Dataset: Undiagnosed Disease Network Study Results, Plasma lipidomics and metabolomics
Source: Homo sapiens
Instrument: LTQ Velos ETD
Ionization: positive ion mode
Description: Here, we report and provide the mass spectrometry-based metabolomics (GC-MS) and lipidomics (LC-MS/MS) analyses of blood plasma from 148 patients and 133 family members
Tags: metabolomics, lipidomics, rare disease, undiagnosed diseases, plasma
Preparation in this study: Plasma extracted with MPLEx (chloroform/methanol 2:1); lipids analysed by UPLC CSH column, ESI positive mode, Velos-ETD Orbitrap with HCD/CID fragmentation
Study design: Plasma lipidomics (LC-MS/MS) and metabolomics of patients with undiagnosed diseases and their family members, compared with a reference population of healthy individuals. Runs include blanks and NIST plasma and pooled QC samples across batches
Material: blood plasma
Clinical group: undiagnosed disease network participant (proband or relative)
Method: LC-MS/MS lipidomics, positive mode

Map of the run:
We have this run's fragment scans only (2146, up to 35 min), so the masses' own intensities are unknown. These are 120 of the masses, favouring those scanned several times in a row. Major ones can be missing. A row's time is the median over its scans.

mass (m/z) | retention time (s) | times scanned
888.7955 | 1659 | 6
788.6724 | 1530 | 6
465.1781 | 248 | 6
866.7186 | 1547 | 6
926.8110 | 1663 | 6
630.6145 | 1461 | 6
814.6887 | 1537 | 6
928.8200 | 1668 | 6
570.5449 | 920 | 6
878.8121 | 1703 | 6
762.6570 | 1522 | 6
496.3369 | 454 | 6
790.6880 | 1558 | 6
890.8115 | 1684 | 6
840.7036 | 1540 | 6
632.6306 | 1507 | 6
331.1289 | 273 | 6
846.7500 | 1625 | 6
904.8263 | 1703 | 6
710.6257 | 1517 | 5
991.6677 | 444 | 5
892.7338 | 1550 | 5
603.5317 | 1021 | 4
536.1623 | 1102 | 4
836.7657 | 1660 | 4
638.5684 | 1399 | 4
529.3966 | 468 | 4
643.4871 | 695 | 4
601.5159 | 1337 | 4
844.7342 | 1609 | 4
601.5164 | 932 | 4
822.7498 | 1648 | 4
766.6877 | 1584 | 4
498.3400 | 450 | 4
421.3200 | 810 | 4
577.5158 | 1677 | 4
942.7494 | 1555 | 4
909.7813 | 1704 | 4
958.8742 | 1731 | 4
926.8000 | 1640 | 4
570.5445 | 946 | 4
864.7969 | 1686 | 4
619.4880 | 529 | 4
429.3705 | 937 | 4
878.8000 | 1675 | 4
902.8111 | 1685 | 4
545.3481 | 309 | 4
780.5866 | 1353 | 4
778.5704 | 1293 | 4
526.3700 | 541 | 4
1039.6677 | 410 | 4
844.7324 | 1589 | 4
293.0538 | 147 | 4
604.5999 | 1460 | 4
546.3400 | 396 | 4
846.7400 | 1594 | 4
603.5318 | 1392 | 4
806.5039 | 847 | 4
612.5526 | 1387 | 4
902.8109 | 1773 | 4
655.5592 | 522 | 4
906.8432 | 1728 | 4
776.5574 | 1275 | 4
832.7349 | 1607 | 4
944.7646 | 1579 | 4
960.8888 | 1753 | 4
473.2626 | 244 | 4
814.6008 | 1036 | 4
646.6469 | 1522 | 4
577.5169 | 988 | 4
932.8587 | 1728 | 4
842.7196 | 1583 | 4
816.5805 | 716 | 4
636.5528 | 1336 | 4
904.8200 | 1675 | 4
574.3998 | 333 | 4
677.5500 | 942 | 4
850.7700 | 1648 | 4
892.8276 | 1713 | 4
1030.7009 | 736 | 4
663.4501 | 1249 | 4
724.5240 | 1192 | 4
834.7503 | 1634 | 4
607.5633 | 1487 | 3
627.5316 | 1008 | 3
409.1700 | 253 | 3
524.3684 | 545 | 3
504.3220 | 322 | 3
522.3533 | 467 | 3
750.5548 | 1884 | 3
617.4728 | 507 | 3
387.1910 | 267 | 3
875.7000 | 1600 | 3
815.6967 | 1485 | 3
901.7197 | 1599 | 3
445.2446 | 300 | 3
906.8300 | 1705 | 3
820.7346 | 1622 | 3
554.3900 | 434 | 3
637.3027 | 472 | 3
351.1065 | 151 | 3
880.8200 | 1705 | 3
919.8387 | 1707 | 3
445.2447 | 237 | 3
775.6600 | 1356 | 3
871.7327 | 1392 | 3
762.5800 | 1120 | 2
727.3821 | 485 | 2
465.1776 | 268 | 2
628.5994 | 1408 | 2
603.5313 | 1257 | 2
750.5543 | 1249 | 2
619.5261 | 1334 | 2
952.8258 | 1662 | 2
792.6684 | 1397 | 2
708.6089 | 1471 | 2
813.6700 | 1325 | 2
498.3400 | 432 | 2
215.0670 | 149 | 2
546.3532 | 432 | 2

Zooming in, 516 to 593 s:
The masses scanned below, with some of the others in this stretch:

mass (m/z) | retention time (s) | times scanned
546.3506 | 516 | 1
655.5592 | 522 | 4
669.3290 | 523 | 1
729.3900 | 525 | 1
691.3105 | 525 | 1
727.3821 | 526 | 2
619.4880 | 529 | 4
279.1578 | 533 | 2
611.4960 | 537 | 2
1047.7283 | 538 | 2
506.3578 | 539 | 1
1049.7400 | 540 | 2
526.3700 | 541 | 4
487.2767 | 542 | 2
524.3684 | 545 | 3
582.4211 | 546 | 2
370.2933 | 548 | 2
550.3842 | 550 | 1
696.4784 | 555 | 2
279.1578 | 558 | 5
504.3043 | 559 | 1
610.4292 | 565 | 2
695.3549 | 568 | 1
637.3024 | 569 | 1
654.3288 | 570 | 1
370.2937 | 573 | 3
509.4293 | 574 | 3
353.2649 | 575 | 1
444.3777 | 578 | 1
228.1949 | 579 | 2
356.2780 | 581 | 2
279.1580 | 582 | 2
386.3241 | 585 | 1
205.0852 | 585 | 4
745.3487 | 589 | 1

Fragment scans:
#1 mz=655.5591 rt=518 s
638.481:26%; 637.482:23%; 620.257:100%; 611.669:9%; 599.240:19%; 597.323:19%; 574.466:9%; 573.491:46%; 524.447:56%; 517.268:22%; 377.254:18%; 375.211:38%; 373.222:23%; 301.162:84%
Best ion formula, uncertain: C38H75N2O6+. A better scan would help confirm this.

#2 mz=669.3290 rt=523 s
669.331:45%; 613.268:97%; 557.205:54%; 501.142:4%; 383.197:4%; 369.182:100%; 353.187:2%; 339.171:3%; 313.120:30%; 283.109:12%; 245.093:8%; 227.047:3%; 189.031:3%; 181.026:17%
Precursor loses C4H8 to 613.268. Ranked ion formulas (unconfirmed): C41H46N2NaO5+, score 0.09. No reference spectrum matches.

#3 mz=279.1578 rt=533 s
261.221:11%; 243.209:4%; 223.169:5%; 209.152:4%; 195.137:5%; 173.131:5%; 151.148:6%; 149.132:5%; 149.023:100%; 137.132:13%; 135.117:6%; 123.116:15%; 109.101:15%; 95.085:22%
C16H23O4+; most likely C16H22O4 as [M+H]+. No structure assigned. Likely class: Benzene and substituted derivatives.
Peak assignments: 95.085 = C7H11+; 109.101 = C8H13+; 123.116 = C9H15+; 135.117 = C10H15+; 137.132 = C10H17+; 149.023 = C8H5O3+; 149.132 = C11H17+; 151.148 = C11H19+; 173.131 = C13H17+; 195.137 = C12H19O2+; 209.152 = C13H21O2+; 223.169 = C14H23O2+

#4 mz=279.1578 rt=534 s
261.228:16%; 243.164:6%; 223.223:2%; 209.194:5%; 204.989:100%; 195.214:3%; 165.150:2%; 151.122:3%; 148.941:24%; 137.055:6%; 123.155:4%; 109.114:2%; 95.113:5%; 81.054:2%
Composition C16H23O4+; not identified further. A better scan would help confirm this. Much of the strong signal is not assigned to this ion.

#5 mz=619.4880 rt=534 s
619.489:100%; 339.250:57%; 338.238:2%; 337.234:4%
Best ion formula, uncertain: C36H68NaO6+. A better scan would help confirm this.
Peak assignments: 337.234 = C18H34NaO4+; 339.250 = C18H36NaO4+; 619.489 = precursor

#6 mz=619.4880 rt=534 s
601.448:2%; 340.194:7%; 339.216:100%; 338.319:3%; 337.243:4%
Best ion formula, uncertain: C36H68NaO6+. A better scan would help confirm this.
Peak assignments: 339.216 = C19H31O5+

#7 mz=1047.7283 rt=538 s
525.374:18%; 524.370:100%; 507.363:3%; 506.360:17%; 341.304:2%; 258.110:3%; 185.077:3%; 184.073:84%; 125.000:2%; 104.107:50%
Composition C52H109N2O14P2+; not identified further. Likely class: Glycerophospholipids.
Peak assignments: 104.107 = C5H14NO+; 184.073 = C5H15NO4P+

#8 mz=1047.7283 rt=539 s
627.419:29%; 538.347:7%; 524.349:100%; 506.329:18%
Composition C52H109N2O14P2+; not identified further. A better scan would help confirm this. Much of the strong signal is not assigned to this ion.

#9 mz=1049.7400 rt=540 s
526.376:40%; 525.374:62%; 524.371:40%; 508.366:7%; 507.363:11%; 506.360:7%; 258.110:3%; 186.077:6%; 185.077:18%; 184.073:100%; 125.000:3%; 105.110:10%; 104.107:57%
Best ion formula, uncertain: C52H109N2O14P2+. What was isolated is the M+2 isotope of that ion.

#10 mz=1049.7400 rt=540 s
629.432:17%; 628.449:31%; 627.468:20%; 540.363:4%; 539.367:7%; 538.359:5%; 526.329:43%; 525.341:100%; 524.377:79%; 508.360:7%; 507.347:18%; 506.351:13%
Best ion formula, uncertain: C52H109N2O14P2+. What was isolated is the M+2 isotope of that ion.

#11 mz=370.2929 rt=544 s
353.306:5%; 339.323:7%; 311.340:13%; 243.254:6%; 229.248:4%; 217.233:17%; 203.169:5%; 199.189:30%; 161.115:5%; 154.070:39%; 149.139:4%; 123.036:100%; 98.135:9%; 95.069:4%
Best ion formula, uncertain: C21H40NO4+. A better scan would help confirm this. Much of the strong signal is not assigned to this ion.

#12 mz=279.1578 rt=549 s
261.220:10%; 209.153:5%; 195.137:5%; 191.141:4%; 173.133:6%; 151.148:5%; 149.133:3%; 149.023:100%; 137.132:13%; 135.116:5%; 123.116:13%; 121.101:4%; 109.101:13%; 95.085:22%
C16H23O4+; most likely C16H22O4 as [M+H]+. No structure assigned. Likely class: Benzene and substituted derivatives.
Peak assignments: 95.085 = C7H11+; 109.101 = C8H13+; 123.116 = C9H15+; 135.116 = C10H15+; 137.132 = C10H17+; 149.023 = C8H5O3+; 151.148 = C11H19+; 173.133 = C13H17+; 195.137 = C12H19O2+; 209.153 = C13H21O2+

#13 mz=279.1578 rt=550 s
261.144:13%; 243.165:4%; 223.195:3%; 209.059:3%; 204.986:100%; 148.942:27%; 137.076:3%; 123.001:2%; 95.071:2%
Composition C16H23O4+; not identified further. A better scan would help confirm this. Much of the strong signal is not assigned to this ion.

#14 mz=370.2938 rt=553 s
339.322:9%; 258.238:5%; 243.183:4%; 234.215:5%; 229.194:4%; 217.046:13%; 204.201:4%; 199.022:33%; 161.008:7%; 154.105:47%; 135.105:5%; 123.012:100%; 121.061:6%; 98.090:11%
Best ion formula, uncertain: C21H40NO4+. A better scan would help confirm this. Much of the strong signal is not assigned to this ion.

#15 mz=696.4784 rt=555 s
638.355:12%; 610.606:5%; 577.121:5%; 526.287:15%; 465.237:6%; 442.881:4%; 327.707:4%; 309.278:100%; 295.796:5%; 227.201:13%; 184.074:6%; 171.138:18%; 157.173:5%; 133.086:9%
By mass alone: 171.138 C10H19O2+, 133.086 C6H13O3+. Formula: undetermined. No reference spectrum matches.

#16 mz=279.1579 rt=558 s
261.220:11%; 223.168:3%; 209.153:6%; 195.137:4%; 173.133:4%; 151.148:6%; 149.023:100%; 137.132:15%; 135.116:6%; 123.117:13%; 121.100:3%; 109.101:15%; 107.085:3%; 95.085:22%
C16H23O4+; most likely C16H22O4 as [M+H]+. No structure assigned. Likely class: Benzene and substituted derivatives.
Peak assignments: 95.085 = C7H11+; 109.101 = C8H13+; 123.117 = C9H15+; 135.116 = C10H15+; 137.132 = C10H17+; 149.023 = C8H5O3+; 151.148 = C11H19+; 209.153 = C13H21O2+

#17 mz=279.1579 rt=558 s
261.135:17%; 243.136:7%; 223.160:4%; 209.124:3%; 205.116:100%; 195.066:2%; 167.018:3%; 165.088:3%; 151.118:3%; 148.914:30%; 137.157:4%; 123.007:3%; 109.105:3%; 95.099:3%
Composition C16H23O4+; not identified further. A better scan would help confirm this. Much of the strong signal is not assigned to this ion.

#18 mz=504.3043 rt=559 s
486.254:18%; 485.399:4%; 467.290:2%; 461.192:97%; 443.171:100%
Best ion formula, uncertain: C23H48NNaO7P+. A better scan would help confirm this. Much of the strong signal is not assigned to this ion.

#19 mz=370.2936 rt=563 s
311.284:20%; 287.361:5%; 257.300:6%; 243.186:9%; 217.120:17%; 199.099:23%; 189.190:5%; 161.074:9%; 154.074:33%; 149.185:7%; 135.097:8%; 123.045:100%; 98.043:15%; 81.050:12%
Best ion formula, uncertain: C21H40NO4+.

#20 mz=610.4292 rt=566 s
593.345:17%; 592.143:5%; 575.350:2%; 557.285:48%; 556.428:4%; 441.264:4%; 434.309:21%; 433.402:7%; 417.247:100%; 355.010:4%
Best ion formula, uncertain: C34H60NO8+. A better scan would help confirm this.
Peak assignments: 417.247 = C21H37O8+; 433.402 = C29H53O2+; 434.309 = C22H44NO7+

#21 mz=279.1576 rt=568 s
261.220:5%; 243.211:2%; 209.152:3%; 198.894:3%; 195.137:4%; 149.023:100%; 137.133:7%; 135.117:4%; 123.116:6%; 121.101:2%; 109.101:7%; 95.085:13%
C16H23O4+; most likely C16H22O4 as [M+H]+. No structure assigned. Likely class: Benzene and substituted derivatives.
Peak assignments: 95.085 = C7H11+; 109.101 = C8H13+; 123.116 = C9H15+; 137.133 = C10H17+; 149.023 = C8H5O3+; 195.137 = C12H19O2+

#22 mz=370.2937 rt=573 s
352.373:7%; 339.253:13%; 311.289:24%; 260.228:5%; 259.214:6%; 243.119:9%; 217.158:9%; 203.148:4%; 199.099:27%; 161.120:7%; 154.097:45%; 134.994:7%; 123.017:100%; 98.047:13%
Best ion formula, uncertain: C21H40NO4+. A better scan would help confirm this. Much of the strong signal is not assigned to this ion.

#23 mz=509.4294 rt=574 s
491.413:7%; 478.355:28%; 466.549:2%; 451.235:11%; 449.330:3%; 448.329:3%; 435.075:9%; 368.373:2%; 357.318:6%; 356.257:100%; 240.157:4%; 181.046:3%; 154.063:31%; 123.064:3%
Best ion formula, uncertain: C30H57N2O4+. A better scan would help confirm this.

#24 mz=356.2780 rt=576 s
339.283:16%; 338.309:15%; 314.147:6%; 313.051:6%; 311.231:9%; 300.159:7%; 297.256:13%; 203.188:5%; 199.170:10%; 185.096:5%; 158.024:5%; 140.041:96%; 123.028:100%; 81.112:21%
Best ion formula, uncertain: C20H38NO4+. Much of the strong signal is not assigned to this ion.

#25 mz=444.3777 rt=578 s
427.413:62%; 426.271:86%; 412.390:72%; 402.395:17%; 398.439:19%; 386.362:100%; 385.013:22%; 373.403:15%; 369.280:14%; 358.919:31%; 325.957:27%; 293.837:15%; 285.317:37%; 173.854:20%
Best ion formula, uncertain: C24H50N3O4+. A better scan would help confirm this. Much of the strong signal is not assigned to this ion.

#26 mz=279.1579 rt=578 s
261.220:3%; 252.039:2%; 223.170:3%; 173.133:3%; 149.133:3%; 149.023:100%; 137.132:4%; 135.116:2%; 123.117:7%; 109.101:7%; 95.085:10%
Tentatively Dibutyl phthalate, CCCCOC(=O)c1ccccc1C(=O)OCCCC or a related isomer (C16H22O4, [M+H]+). Likely class: Benzene and substituted derivatives.
Peak assignments: 95.085 = C7H11+; 109.101 = C8H13+; 123.117 = C9H15+; 137.132 = C10H17+; 149.023 = C8H5O3+

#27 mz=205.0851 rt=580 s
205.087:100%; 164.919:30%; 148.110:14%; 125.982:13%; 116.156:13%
Best ion formula, uncertain: C12H13O3+. A better scan would help confirm this.

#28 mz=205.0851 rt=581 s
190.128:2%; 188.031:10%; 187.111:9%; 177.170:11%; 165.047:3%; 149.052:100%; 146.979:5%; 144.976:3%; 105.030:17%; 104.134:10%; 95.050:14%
Best ion formula, uncertain: C12H13O3+. A better scan would help confirm this. Much of the strong signal is not assigned to this ion.

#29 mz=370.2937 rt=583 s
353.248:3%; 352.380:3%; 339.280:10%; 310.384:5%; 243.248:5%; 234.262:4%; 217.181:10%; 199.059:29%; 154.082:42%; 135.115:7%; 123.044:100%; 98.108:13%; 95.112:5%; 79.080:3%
Best ion formula, uncertain: C21H40NO4+.
Peak assignments: 123.044 = C7H7O2+

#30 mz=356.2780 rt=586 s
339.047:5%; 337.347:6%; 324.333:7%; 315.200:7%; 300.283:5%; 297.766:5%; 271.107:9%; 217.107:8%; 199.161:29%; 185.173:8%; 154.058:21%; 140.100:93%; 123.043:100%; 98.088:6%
Best ion formula, uncertain: C20H38NO4+.

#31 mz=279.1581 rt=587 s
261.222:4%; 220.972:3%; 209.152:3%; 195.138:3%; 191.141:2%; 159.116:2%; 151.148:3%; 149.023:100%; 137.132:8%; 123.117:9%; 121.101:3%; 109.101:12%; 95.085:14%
Tentatively Dibutyl phthalate, CCCCOC(=O)c1ccccc1C(=O)OCCCC or a related isomer (C16H22O4, [M+H]+). Likely class: Benzene and substituted derivatives.
Peak assignments: 95.085 = C7H11+; 109.101 = C8H13+; 123.117 = C9H15+; 137.132 = C10H17+; 149.023 = C8H5O3+

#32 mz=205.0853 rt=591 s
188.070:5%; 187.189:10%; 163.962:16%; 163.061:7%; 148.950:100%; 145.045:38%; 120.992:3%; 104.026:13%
Best ion formula, uncertain: C12H13O3+. A better scan would help confirm this. Much of the strong signal is not assigned to this ion.

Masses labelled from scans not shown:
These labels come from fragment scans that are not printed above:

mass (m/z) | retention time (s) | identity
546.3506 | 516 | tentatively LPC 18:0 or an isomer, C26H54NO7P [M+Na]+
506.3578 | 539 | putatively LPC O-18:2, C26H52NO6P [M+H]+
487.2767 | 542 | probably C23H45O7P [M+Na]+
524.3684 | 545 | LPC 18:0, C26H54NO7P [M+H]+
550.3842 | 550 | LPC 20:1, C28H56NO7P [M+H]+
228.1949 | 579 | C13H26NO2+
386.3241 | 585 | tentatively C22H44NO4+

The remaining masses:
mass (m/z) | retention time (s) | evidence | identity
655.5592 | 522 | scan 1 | tentatively C38H75N2O6+
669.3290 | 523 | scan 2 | unlabelled
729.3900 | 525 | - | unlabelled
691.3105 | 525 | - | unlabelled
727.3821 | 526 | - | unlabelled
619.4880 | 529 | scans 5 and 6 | tentatively C36H68NaO6+
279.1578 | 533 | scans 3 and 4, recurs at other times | probably C16H22O4 [M+H]+ (perhaps background, or a peak's tail)
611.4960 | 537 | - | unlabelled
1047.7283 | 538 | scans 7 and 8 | C52H109N2O14P2+
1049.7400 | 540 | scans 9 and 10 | perhaps an isotope peak of C52H109N2O14P2+
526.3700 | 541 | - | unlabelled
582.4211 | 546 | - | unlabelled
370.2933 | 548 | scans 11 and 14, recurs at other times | tentatively C21H40NO4+ (the spectrum may be mixed) (perhaps background, or a peak's tail)
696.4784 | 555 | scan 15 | unlabelled
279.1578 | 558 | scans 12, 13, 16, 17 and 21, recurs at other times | probably C16H22O4 [M+H]+ (perhaps background, or a peak's tail)
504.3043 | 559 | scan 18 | tentatively C23H48NNaO7P+ (the spectrum may be mixed)
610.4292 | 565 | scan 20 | tentatively C34H60NO8+
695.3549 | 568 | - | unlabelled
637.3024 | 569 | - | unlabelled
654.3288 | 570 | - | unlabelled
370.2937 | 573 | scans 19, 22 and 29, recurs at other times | tentatively C21H40NO4+ (perhaps background, or a peak's tail)
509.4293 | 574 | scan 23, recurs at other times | tentatively C30H57N2O4+ (perhaps background, or a peak's tail)
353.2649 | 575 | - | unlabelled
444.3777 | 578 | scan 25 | tentatively C24H50N3O4+ (the spectrum may be mixed)
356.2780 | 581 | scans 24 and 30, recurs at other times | tentatively C20H38NO4+ (the spectrum may be mixed) (perhaps background, or a peak's tail)
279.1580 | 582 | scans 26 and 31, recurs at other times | tentatively Dibutyl phthalate or an isomer, C16H22O4 [M+H]+, usually a lab contaminant (perhaps background, or a peak's tail)
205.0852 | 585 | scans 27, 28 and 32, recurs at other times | tentatively C12H13O3+ (perhaps background, or a peak's tail)
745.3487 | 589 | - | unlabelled